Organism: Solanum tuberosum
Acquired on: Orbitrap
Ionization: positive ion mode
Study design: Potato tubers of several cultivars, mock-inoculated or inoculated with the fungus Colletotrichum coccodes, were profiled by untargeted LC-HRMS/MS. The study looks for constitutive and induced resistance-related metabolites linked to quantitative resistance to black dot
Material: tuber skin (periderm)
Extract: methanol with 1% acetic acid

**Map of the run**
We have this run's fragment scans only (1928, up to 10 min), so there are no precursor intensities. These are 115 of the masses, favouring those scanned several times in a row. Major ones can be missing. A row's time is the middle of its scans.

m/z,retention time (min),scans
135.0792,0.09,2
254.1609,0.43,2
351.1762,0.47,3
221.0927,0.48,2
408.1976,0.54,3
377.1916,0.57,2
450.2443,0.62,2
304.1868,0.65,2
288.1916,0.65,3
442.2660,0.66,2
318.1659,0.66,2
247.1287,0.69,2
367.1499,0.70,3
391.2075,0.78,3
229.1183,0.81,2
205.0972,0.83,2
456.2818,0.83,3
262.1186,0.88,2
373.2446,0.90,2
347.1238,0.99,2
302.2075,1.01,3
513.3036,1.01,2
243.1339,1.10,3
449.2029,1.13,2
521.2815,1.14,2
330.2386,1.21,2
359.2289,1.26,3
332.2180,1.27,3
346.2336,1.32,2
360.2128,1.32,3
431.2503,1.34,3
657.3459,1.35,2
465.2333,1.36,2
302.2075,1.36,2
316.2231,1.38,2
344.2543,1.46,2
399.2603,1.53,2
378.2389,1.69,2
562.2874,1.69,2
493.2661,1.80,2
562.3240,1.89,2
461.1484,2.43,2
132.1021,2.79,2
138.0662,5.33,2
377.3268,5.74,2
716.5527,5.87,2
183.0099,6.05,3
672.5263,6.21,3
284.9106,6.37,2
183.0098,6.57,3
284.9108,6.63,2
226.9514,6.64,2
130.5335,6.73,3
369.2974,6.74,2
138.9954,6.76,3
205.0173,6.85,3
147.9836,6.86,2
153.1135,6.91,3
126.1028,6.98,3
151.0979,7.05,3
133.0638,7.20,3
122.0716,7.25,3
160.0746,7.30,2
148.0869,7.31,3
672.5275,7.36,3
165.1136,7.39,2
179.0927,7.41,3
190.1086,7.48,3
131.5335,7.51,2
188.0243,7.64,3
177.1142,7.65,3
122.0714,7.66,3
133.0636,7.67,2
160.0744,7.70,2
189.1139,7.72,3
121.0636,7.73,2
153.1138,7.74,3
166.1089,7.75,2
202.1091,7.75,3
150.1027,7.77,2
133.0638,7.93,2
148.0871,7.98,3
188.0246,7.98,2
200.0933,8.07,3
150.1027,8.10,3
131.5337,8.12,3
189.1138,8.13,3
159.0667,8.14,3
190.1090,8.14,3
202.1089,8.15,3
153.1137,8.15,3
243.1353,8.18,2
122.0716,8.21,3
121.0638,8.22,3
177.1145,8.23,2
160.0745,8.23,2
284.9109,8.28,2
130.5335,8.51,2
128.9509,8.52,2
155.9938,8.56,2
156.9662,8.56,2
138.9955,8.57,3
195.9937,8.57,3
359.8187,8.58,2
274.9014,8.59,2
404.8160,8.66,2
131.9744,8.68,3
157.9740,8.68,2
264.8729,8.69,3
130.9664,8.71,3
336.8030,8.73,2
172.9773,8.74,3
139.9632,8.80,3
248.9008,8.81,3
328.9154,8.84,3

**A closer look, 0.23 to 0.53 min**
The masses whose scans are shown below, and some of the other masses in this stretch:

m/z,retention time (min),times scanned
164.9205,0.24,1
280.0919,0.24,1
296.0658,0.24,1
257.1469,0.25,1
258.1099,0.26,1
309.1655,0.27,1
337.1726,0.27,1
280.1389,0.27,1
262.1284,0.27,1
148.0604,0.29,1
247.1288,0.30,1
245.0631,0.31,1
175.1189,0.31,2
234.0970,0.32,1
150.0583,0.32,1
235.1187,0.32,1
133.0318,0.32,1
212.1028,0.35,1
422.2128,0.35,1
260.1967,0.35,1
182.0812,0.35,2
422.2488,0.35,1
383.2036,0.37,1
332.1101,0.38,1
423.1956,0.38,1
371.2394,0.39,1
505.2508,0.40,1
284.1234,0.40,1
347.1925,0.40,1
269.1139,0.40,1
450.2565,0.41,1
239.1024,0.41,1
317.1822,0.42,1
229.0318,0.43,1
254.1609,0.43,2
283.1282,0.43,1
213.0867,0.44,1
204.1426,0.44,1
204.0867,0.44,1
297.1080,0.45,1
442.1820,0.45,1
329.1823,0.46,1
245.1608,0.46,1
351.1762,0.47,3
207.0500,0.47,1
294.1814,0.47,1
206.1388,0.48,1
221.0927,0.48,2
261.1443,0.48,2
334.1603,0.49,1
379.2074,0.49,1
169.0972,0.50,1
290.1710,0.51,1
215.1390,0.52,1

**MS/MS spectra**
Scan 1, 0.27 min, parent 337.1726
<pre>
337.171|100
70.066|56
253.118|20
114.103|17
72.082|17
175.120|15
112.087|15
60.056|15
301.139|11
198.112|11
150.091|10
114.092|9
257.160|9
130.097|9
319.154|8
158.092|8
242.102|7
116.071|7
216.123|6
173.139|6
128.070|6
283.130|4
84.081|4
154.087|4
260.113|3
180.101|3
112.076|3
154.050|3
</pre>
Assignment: Ion C12H25N4O7+, likely [M+H]+ of C12H24N4O7; structure open. A better scan would help confirm this. (p = 0.90).
Candidates for C12H24N4O7 [M+H]+, with the chance of each:
N2-Fructopyranosylarginine, N=C(N)NCCCC(NCC1(O)OCC(O)C(O)C1O)C(=O)O 0.12
NC(N)=NCCCC(NCC(=O)C(O)C(O)C(O)CO)C(=O)O 0.10
NC(N)=NCCCC(NC(C=O)C(O)C(O)C(O)CO)C(=O)O (in silico) 0.05
N=C(N)N(CCCC(N)C(=O)O)CC1(O)OCC(O)C(O)C1O 0.03
not listed 0.70
Peaks:
70.066 C4H8N+
72.082 C4H10N+
84.081 C5H10N+
112.076 C6H10NO+
112.087 C5H10N3+
114.092 C6H12NO+
114.103 C5H12N3+
116.071 C5H10NO2+
128.070 C6H10NO2+
130.097 C5H12N3O+
150.091 C9H12NO+
154.050 C7H8NO3+
154.087 C8H12NO2+
158.092 C6H12N3O2+
173.139 C7H17N4O+
175.120 C6H15N4O2+
198.112 C10H16NO3+
216.123 C10H18NO4+
242.102 C11H16NO5+
257.160 C11H21N4O3+ (CH4O4 lost)
260.113 C11H18NO6+ (CH7N3O lost)
337.171 C12H25N4O7+ precursor

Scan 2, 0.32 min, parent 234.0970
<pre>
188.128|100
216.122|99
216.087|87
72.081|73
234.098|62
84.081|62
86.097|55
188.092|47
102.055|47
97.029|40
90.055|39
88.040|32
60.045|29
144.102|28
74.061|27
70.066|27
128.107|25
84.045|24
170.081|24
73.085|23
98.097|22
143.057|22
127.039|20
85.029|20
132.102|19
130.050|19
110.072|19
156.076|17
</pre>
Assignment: Ion C9H16NO6+, likely [M+H]+ of C9H15NO6; structure open. (p = 0.72).
Peaks:
60.045 C2H6NO+
70.066 C4H8N+
72.081 C4H10N+
74.061 C3H8NO+
84.045 C4H6NO+
84.081 C5H10N+
85.029 C4H5O2+
86.097 C5H12N+
88.040 C3H6NO2+
90.055 C3H8NO2+
97.029 C5H5O2+
98.097 C6H12N+
102.055 C4H8NO2+
127.039 C6H7O3+
128.107 C7H14NO+
130.050 C5H8NO3+
132.102 C6H14NO2+
144.102 C7H14NO2+ (C2H2O4 lost)
170.081 C8H12NO3+ (CH2O2 + H2O lost)
188.092 C8H14NO4+ (CH2O2 lost)
216.087 C9H14NO5+ (H2O lost)
234.098 C9H16NO6+ precursor

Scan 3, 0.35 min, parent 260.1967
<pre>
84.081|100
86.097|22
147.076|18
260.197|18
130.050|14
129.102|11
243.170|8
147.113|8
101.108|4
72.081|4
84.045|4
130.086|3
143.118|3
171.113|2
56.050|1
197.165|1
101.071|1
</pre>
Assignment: [M+H]+ of C12H25N3O3; a weak lead is H-Lys-Leu-OH, CC(C)CC(NC(=O)C(N)CCCCN)C(=O)O or something close to it. (p = 0.56). Class: Carboxylic acids and derivatives.
Peaks:
72.081 C4H10N+
84.081 C5H10N+
86.097 C5H12N+
101.108 C5H13N2+
129.102 C6H13N2O+
130.050 C5H8NO3+
147.076 C5H11N2O3+
147.113 C6H15N2O2+
243.170 C12H23N2O3+ (NH3 lost)
260.197 C12H26N3O3+ precursor

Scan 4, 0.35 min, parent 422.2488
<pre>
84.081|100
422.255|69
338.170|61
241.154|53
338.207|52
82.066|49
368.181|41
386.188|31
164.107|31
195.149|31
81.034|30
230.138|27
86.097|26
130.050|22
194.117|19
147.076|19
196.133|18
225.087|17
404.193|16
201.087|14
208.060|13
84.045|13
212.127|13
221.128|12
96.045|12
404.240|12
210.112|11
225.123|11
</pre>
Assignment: Low-mass fragments fit 164.107 C10H14NO+, 130.050 C5H8NO3+, 96.045 C5H6NO+, 86.097 C5H12N+, 84.081 C5H10N+, 84.045 C4H6NO+, 82.066 C5H8N+, 81.034 C5H5O+. Often a marker: 86.097 (leucine or isoleucine immonium), 84.081 (lysine or pipecolate immonium); isomers are possible.

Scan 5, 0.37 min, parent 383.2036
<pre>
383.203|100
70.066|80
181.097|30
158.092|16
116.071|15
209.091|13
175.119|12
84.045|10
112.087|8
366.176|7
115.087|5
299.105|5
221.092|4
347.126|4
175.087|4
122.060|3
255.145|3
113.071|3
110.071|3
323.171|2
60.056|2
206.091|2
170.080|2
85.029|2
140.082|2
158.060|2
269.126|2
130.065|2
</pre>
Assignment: [M+H]+ of C16H26N6O5; a weak lead is PyroGlu-Pro-Arg, NC(N)=NCCCC(NC(=O)C1CCCN1C(=O)C1CCC(=O)N1)C(=O)O or something close to it. (p = 0.55). Class: Polypeptides.
Peaks:
70.066 C4H8N+
84.045 C4H6NO+
112.087 C5H10N3+
113.071 C5H9N2O+
115.087 C5H11N2O+
116.071 C5H10NO2+
122.060 C7H8NO+
158.092 C6H12N3O2+
175.087 C10H11N2O+
175.119 C6H15N4O2+
181.097 C9H13N2O2+
209.091 C10H13N2O3+
221.092 C11H13N2O3+
255.145 C11H19N4O3+
383.203 C16H27N6O5+ precursor

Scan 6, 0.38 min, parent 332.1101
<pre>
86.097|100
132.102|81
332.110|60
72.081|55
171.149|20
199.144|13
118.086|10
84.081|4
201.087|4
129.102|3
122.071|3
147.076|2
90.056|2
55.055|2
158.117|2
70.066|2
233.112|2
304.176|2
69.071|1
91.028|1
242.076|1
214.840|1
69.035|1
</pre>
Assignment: Low-mass fragments fit 171.149 C9H19N2O+, 132.102 C6H14NO2+, 118.086 C5H12NO2+, 86.097 C5H12N+. Often a marker: 86.097 (leucine or isoleucine immonium); isomers are possible.

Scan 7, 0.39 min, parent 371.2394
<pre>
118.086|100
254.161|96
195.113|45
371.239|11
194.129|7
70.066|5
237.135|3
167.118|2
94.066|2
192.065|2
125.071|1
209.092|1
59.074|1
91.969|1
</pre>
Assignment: Low-mass fragments fit 118.086 C5H12NO2+.

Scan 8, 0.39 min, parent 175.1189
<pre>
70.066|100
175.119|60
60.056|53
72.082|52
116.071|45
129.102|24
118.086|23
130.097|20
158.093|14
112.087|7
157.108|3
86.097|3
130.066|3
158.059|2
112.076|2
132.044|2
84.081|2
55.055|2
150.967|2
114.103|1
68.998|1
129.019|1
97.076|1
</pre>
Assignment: [M+H]+ of C6H14N4O2, probably Arginine, NC(N)=NCCCC(N)C(=O)O. (p = 0.83).
Candidates for C6H14N4O2 [M+H]+, with the chance of each:
Arginine, NC(N)=NCCCC(N)C(=O)O 0.83
not listed 0.17
Peaks:
70.066 C4H8N+
72.082 C4H10N+
112.087 C5H10N3+ (CH5NO2 lost)
116.071 C5H10NO2+ from *CCCC(N)C(=O)O
118.086 C5H12NO2+ from *CCCC(N)C(=O)O
130.097 C5H12N3O+ (CH3NO lost)
158.093 C6H12N3O2+ (NH3 lost)
175.119 C6H15N4O2+ precursor

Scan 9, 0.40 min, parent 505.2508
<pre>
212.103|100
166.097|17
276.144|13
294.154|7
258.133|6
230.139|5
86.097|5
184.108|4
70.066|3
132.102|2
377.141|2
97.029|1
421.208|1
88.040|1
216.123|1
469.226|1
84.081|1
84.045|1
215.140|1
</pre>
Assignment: Low-mass fragments fit 166.097 C8H12N3O+. Ranked ion formulas (unconfirmed): C21H37N4O10+ 0.23.

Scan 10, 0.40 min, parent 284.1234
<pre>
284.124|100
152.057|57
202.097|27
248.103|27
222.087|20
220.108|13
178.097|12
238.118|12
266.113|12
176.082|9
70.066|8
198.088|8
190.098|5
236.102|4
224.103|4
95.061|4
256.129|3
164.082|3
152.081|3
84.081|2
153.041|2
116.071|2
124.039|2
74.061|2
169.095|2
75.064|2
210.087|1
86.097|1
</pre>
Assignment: Losses from the precursor: H2O to 266.113, 2 H2O to 248.103, CH2O2 to 238.118, CH2O2 + H2O to 220.108. Low-mass fragments fit 164.082 C8H10N3O+, 95.061 C5H7N2+.

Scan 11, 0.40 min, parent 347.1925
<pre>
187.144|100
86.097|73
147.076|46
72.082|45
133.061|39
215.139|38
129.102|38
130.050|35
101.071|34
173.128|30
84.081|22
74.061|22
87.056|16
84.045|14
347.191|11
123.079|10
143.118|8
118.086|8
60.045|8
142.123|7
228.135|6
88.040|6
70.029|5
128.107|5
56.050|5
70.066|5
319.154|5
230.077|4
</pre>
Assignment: Ion C14H27N4O6+, likely [M+H]+ of C14H26N4O6; structure open. (p = 0.95).
Candidates for C14H26N4O6 [M+H]+, with the chance of each:
Leu-Ser-Gln, CC(C)CC(N)C(=O)NC(CO)C(=O)NC(CCC(N)=O)C(=O)O 0.08
Ser-Leu-Gln, CC(C)CC(NC(=O)C(N)CO)C(=O)NC(CCC(N)=O)C(=O)O 0.06
not listed 0.86
Peaks:
56.050 C3H6N+
60.045 C2H6NO+
70.029 C3H4NO+
70.066 C4H8N+
72.082 C4H10N+
74.061 C3H8NO+
84.045 C4H6NO+
84.081 C5H10N+
86.097 C5H12N+
87.056 C3H7N2O+
88.040 C3H6NO2+
101.071 C4H9N2O+
118.086 C5H12NO2+
128.107 C7H14NO+
129.102 C6H13N2O+
130.050 C5H8NO3+
133.061 C4H9N2O3+
142.123 C8H16NO+
143.118 C7H15N2O+
147.076 C5H11N2O3+
173.128 C8H17N2O2+
187.144 C9H19N2O2+
215.139 C10H19N2O3+
228.135 C10H18N3O3+
230.077 C8H12N3O5+
347.191 C14H27N4O6+ precursor

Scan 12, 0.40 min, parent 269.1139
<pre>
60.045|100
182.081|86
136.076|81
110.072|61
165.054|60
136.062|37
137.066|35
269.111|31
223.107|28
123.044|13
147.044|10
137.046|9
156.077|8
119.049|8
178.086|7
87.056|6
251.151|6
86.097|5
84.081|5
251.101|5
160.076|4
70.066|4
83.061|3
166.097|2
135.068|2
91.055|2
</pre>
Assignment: [M+H]+ of C12H16N2O5; a weak lead is Ser-Tyr, NC(CO)C(=O)NC(Cc1ccc(O)cc1)C(=O)O or something close to it. (p = 0.55). Class: Carboxylic acids and derivatives.
Peaks:
60.045 C2H6NO+
84.081 C5H10N+
86.097 C5H12N+
87.056 C3H7N2O+
119.049 C8H7O+
123.044 C7H7O2+
136.076 C8H10NO+
137.046 C4H9O5+
147.044 C9H7O2+
165.054 C9H9O3+
178.086 C10H12NO2+ (C2H5NO3 lost)
182.081 C9H12NO3+ (C3H5NO2 lost)
223.107 C11H15N2O3+ (CH2O2 lost)
269.111 C12H17N2O5+ precursor

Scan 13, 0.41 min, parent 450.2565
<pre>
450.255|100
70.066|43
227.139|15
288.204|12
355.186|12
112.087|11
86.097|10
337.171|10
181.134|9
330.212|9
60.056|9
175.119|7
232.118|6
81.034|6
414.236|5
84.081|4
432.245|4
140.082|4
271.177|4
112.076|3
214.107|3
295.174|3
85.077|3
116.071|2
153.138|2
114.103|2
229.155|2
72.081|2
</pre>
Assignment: Ion C18H36N5O8+, likely [M+H]+ of C18H35N5O8; structure open. (p = 0.89). Class: Carboxylic acids and derivatives.
Peaks:
70.066 C4H8N+
72.081 C4H10N+
81.034 C5H5O+
84.081 C5H10N+
85.077 C4H9N2+
86.097 C5H12N+
112.076 C6H10NO+
112.087 C5H10N3+
114.103 C5H12N3+
116.071 C5H10NO2+
140.082 C6H10N3O+
153.138 C9H17N2+
175.119 C6H15N4O2+
181.134 C10H17N2O+
227.139 C11H19N2O3+
229.155 C11H21N2O3+
232.118 C10H18NO5+
271.177 C12H23N4O3+
288.204 C12H26N5O3+
337.171 C12H25N4O7+
355.186 C17H27N2O6+
414.236 C18H32N5O6+ (2 H2O lost)
432.245 C18H34N5O7+ (H2O lost)
450.255 C18H36N5O8+ precursor

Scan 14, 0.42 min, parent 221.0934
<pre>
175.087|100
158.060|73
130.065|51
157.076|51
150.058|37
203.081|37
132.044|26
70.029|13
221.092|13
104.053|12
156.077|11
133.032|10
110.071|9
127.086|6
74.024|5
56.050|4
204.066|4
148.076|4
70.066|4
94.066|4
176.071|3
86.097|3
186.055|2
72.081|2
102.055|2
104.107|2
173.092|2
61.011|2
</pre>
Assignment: Low-mass fragments fit 157.076 C10H9N2+, 130.065 C9H8N+, 127.086 C6H11N2O+. Often a marker: 130.065 (indole methylene); isomers are possible.

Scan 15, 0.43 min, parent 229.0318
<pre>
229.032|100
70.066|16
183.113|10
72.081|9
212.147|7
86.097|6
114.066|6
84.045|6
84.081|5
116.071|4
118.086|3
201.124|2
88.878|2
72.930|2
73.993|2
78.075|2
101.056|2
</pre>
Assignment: No confident match or formula.

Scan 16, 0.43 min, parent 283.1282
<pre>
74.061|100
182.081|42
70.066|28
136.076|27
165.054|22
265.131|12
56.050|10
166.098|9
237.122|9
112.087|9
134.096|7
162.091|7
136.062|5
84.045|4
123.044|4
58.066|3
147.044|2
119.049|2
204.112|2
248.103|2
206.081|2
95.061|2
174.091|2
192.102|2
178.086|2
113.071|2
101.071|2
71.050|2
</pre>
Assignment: [M+H]+ of C13H18N2O5; probably Thr-Tyr, CC(O)C(N)C(=O)NC(Cc1ccc(O)cc1)C(=O)O or a near isomer. (p = 0.74).
Peaks:
56.050 C3H6N+
70.066 C4H8N+
74.061 C3H8NO+
134.096 C9H12N+
136.076 C8H10NO+
162.091 C10H12NO+
165.054 C9H9O3+
182.081 C9H12NO3+

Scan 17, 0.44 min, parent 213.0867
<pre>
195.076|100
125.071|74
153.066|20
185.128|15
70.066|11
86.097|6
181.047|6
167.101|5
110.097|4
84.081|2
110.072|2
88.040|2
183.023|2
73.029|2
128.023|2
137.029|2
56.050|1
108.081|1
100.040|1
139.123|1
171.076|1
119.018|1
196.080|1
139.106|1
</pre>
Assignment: [M+H]+ of C9H12N2O4; a weak lead is O=C(O)CC1NC(=O)C2CCCN2C1=O or something close to it. (p = 0.56).
Peaks:
70.066 C4H8N+
125.071 C6H9N2O+ (C3H4O3 lost)
153.066 C7H9N2O2+ (C2H4O2 lost)
195.076 C9H11N2O3+ (H2O lost)

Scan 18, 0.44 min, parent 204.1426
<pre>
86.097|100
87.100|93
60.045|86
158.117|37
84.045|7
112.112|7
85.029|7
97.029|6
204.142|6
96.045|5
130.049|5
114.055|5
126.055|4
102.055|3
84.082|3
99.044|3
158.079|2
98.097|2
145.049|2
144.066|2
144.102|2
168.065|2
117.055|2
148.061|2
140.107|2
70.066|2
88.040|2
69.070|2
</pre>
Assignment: Ion C10H22NOS+, likely [M+H]+ of C10H21NOS; structure open. (p = 0.73).
Peaks:
60.045 C2H6NO+
84.045 C4H6NO+
86.097 C5H12N+
112.112 C7H14N+ (C3H8OS lost)
204.142 C10H22NOS+ precursor

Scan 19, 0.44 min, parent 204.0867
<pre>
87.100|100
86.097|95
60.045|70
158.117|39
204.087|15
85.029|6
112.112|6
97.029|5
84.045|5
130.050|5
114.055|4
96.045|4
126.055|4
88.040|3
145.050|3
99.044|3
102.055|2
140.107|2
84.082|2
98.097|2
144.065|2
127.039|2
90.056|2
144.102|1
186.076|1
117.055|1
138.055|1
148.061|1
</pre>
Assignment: The ion is C8H14NO5+. (p = 0.99).
Peaks:
60.045 C2H6NO+
84.045 C4H6NO+
85.029 C4H5O2+
86.097 C5H12N+
97.029 C5H5O2+
114.055 C5H8NO2+ (C3H6O3 lost)
130.050 C5H8NO3+ (C3H6O2 lost)
204.087 C8H14NO5+ precursor

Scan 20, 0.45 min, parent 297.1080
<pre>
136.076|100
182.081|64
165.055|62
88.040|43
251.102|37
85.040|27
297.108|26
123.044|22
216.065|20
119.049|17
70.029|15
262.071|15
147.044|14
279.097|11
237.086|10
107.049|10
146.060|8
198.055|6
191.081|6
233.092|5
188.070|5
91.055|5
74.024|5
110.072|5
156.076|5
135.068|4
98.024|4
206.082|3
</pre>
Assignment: [M+H]+ of C13H16N2O6; probably Aspartyltyrosine, NC(CC(=O)O)C(=O)NC(Cc1ccc(O)cc1)C(=O)O or a near isomer. (p = 0.73). Class: Carboxylic acids and derivatives.
Peaks:
70.029 C3H4NO+
74.024 C2H4NO2+
85.040 C3H5N2O+
88.040 C3H6NO2+
91.055 C7H7+
107.049 C7H7O+
119.049 C8H7O+
123.044 C7H7O2+
136.076 C8H10NO+
146.060 C9H8NO+
147.044 C9H7O2+
165.055 C9H9O3+
182.081 C9H12NO3+
188.070 C11H10NO2+
191.081 C10H11N2O2+
198.055 C12H8NO2+
216.065 C12H10NO3+
233.092 C12H13N2O3+ (CH2O2 + H2O lost)
237.086 C11H13N2O4+ (C2H4O2 lost)
251.102 C12H15N2O4+ (CH2O2 lost)
262.071 C13H12NO5+ (H2O + NH3 lost)
279.097 C13H15N2O5+ (H2O lost)
297.108 C13H17N2O6+ precursor

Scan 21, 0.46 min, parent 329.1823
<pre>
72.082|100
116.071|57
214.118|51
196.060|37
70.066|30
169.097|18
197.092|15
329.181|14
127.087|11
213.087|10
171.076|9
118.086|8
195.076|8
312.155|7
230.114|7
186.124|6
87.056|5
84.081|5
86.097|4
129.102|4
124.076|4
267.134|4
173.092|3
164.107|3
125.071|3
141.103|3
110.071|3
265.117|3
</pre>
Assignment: [M+H]+ of C14H24N4O5; a weak lead is Val-Asn-Pro, CC(C)C(N)C(=O)NC(CC(N)=O)C(=O)N1CCCC1C(=O)O or something close to it. (p = 0.65).
Peaks:
70.066 C4H8N+
72.082 C4H10N+
84.081 C5H10N+
86.097 C5H12N+
87.056 C3H7N2O+
116.071 C5H10NO2+
118.086 C5H12NO2+
127.087 C6H11N2O+
169.097 C8H13N2O2+
171.076 C7H11N2O3+
186.124 C8H16N3O2+
195.076 C9H11N2O3+
196.060 C9H10NO4+
197.092 C9H13N2O3+
213.087 C9H13N2O4+
214.118 C9H16N3O3+
230.114 C9H16N3O4+ (C5H9NO lost)
312.155 C14H22N3O5+ (NH3 lost)
329.181 C14H25N4O5+ precursor

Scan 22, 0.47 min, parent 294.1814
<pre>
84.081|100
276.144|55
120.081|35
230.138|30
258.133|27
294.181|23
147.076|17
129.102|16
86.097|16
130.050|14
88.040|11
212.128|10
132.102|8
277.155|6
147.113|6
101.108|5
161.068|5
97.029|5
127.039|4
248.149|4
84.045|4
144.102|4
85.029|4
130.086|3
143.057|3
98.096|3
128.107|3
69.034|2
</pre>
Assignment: Ion C15H24N3O3+, likely [M+H]+ of C15H23N3O3; structure open. (p = 0.88).
Candidates for C15H23N3O3 [M+H]+, with the chance of each:
Lysylphenylalanine, NCCCCC(N)C(=O)NC(Cc1ccccc1)C(=O)O 0.47
phenylalanyllysine, NCCCCC(NC(=O)C(N)Cc1ccccc1)C(=O)O 0.06
not listed 0.47
Peaks:
84.081 C5H10N+
86.097 C5H12N+
88.040 C3H6NO2+
97.029 C5H5O2+
101.108 C5H13N2+
120.081 C8H10N+
127.039 C6H7O3+
129.102 C6H13N2O+
130.050 C5H8NO3+
132.102 C6H14NO2+
147.076 C5H11N2O3+
147.113 C6H15N2O2+
212.128 C11H18NO3+ (C4H6N2 lost)
277.155 C15H21N2O3+ (NH3 lost)
294.181 C15H24N3O3+ precursor

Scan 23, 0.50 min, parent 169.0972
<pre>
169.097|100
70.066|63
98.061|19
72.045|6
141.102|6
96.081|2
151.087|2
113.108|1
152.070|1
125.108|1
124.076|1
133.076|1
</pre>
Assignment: [M+H]+ of C8H12N2O2, probably Cyclo(-Ala-Pro), CC1N=C(O)C2CCCN2C1=O. (p = 0.71). Class: Carboxylic acids and derivatives.
Candidates for C8H12N2O2 [M+H]+, with the chance of each:
Cyclo(-Ala-Pro), CC1N=C(O)C2CCCN2C1=O 0.71
not listed 0.29
Peaks:
70.066 C4H8N+ pyrrolinium (proline/pyrrolidine immonium)
72.045 C3H6NO+ (C5H7NO lost)
98.061 C5H8NO+ (C3H5NO lost)
141.102 C7H13N2O+ (CO lost)
169.097 C8H13N2O2+ precursor

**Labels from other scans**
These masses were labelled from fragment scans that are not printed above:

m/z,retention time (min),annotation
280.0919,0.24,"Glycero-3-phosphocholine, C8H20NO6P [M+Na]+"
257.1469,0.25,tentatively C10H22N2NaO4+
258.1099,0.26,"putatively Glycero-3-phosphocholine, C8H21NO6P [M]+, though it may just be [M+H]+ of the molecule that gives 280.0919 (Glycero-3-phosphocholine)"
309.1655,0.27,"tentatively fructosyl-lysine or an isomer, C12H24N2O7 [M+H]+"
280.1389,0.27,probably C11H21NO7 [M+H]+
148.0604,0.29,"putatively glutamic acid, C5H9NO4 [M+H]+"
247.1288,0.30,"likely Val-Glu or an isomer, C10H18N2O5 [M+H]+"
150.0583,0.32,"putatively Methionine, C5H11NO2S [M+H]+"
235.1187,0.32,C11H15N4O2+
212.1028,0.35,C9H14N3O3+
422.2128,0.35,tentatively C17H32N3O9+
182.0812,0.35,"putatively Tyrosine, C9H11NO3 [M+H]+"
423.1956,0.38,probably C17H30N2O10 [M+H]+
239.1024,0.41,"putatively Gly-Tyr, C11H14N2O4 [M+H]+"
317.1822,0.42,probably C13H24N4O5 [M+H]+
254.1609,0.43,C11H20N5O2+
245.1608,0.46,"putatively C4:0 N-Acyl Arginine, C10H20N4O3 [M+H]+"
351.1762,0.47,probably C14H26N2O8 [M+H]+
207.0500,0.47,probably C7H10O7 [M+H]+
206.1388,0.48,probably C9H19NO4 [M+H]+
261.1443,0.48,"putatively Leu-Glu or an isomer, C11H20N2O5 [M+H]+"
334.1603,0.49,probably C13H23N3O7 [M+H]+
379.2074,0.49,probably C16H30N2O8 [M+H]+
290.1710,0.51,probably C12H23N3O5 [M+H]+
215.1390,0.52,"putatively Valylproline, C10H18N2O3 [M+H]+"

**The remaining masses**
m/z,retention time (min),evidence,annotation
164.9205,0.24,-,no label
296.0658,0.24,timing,probably [M+K]+ of the molecule that gives 280.0919 (Glycero-3-phosphocholine)
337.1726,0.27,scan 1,probably C12H24N4O7 [M+H]+
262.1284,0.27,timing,probably [M+H-H2O]+ of the molecule that gives 280.1389 (C11H21NO7)
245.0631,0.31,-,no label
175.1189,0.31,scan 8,"likely Arginine, C6H14N4O2 [M+H]+"
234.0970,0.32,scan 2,probably C9H15NO6 [M+H]+
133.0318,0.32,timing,probably [M+H-NH3]+ of the molecule that gives 150.0583 (putatively Methionine)
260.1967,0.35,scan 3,"tentatively H-Lys-Leu-OH or an isomer, C12H25N3O3 [M+H]+"
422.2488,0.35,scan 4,no label
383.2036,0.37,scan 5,"tentatively PyroGlu-Pro-Arg or an isomer, C16H26N6O5 [M+H]+"
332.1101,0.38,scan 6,no label
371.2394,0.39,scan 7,no label
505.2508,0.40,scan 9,no label
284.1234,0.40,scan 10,no label
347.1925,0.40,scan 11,probably C14H26N4O6 [M+H]+
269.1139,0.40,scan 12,"tentatively Ser-Tyr or an isomer, C12H16N2O5 [M+H]+"
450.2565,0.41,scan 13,probably C18H35N5O8 [M+H]+
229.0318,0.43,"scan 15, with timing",probably [M+Na]+ of the molecule that gives 207.0500 (C7H10O7)
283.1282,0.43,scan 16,"likely Thr-Tyr or an isomer, C13H18N2O5 [M+H]+"
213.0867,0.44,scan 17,"tentatively O=C(O)CC1NC(=O)C2CCCN2C1=O or an isomer, C9H12N2O4 [M+H]+"
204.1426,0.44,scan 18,probably C10H21NOS [M+H]+
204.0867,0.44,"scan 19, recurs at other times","C8H14NO5+ (perhaps background, or a peak's tail)"
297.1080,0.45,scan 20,"likely Aspartyltyrosine or an isomer, C13H16N2O6 [M+H]+"
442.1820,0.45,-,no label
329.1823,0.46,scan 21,"tentatively Val-Asn-Pro or an isomer, C14H24N4O5 [M+H]+"
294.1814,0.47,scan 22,probably C15H23N3O3 [M+H]+
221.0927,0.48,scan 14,no label
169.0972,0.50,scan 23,"likely Cyclo(-Ala-Pro), C8H12N2O2 [M+H]+"

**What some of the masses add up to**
- At 0.24 min, 2 masses probably come from one molecule, Glycero-3-phosphocholine (C8H20NO6P): 280.0919 [M+Na]+ and 296.0658 [M+K]+.
- At 0.27 min, 2 masses probably come from one molecule, C11H21NO7: 280.1389 [M+H]+ and 262.1284 [M+H-H2O]+.
- At 0.32 min, 2 masses probably come from one molecule, putatively Methionine (C5H11NO2S): 150.0583 [M+H]+ and 133.0318 [M+H-NH3]+.
- At 0.47 min, 2 masses probably come from one molecule, C7H10O7: 207.0500 [M+H]+ and 229.0318 [M+Na]+.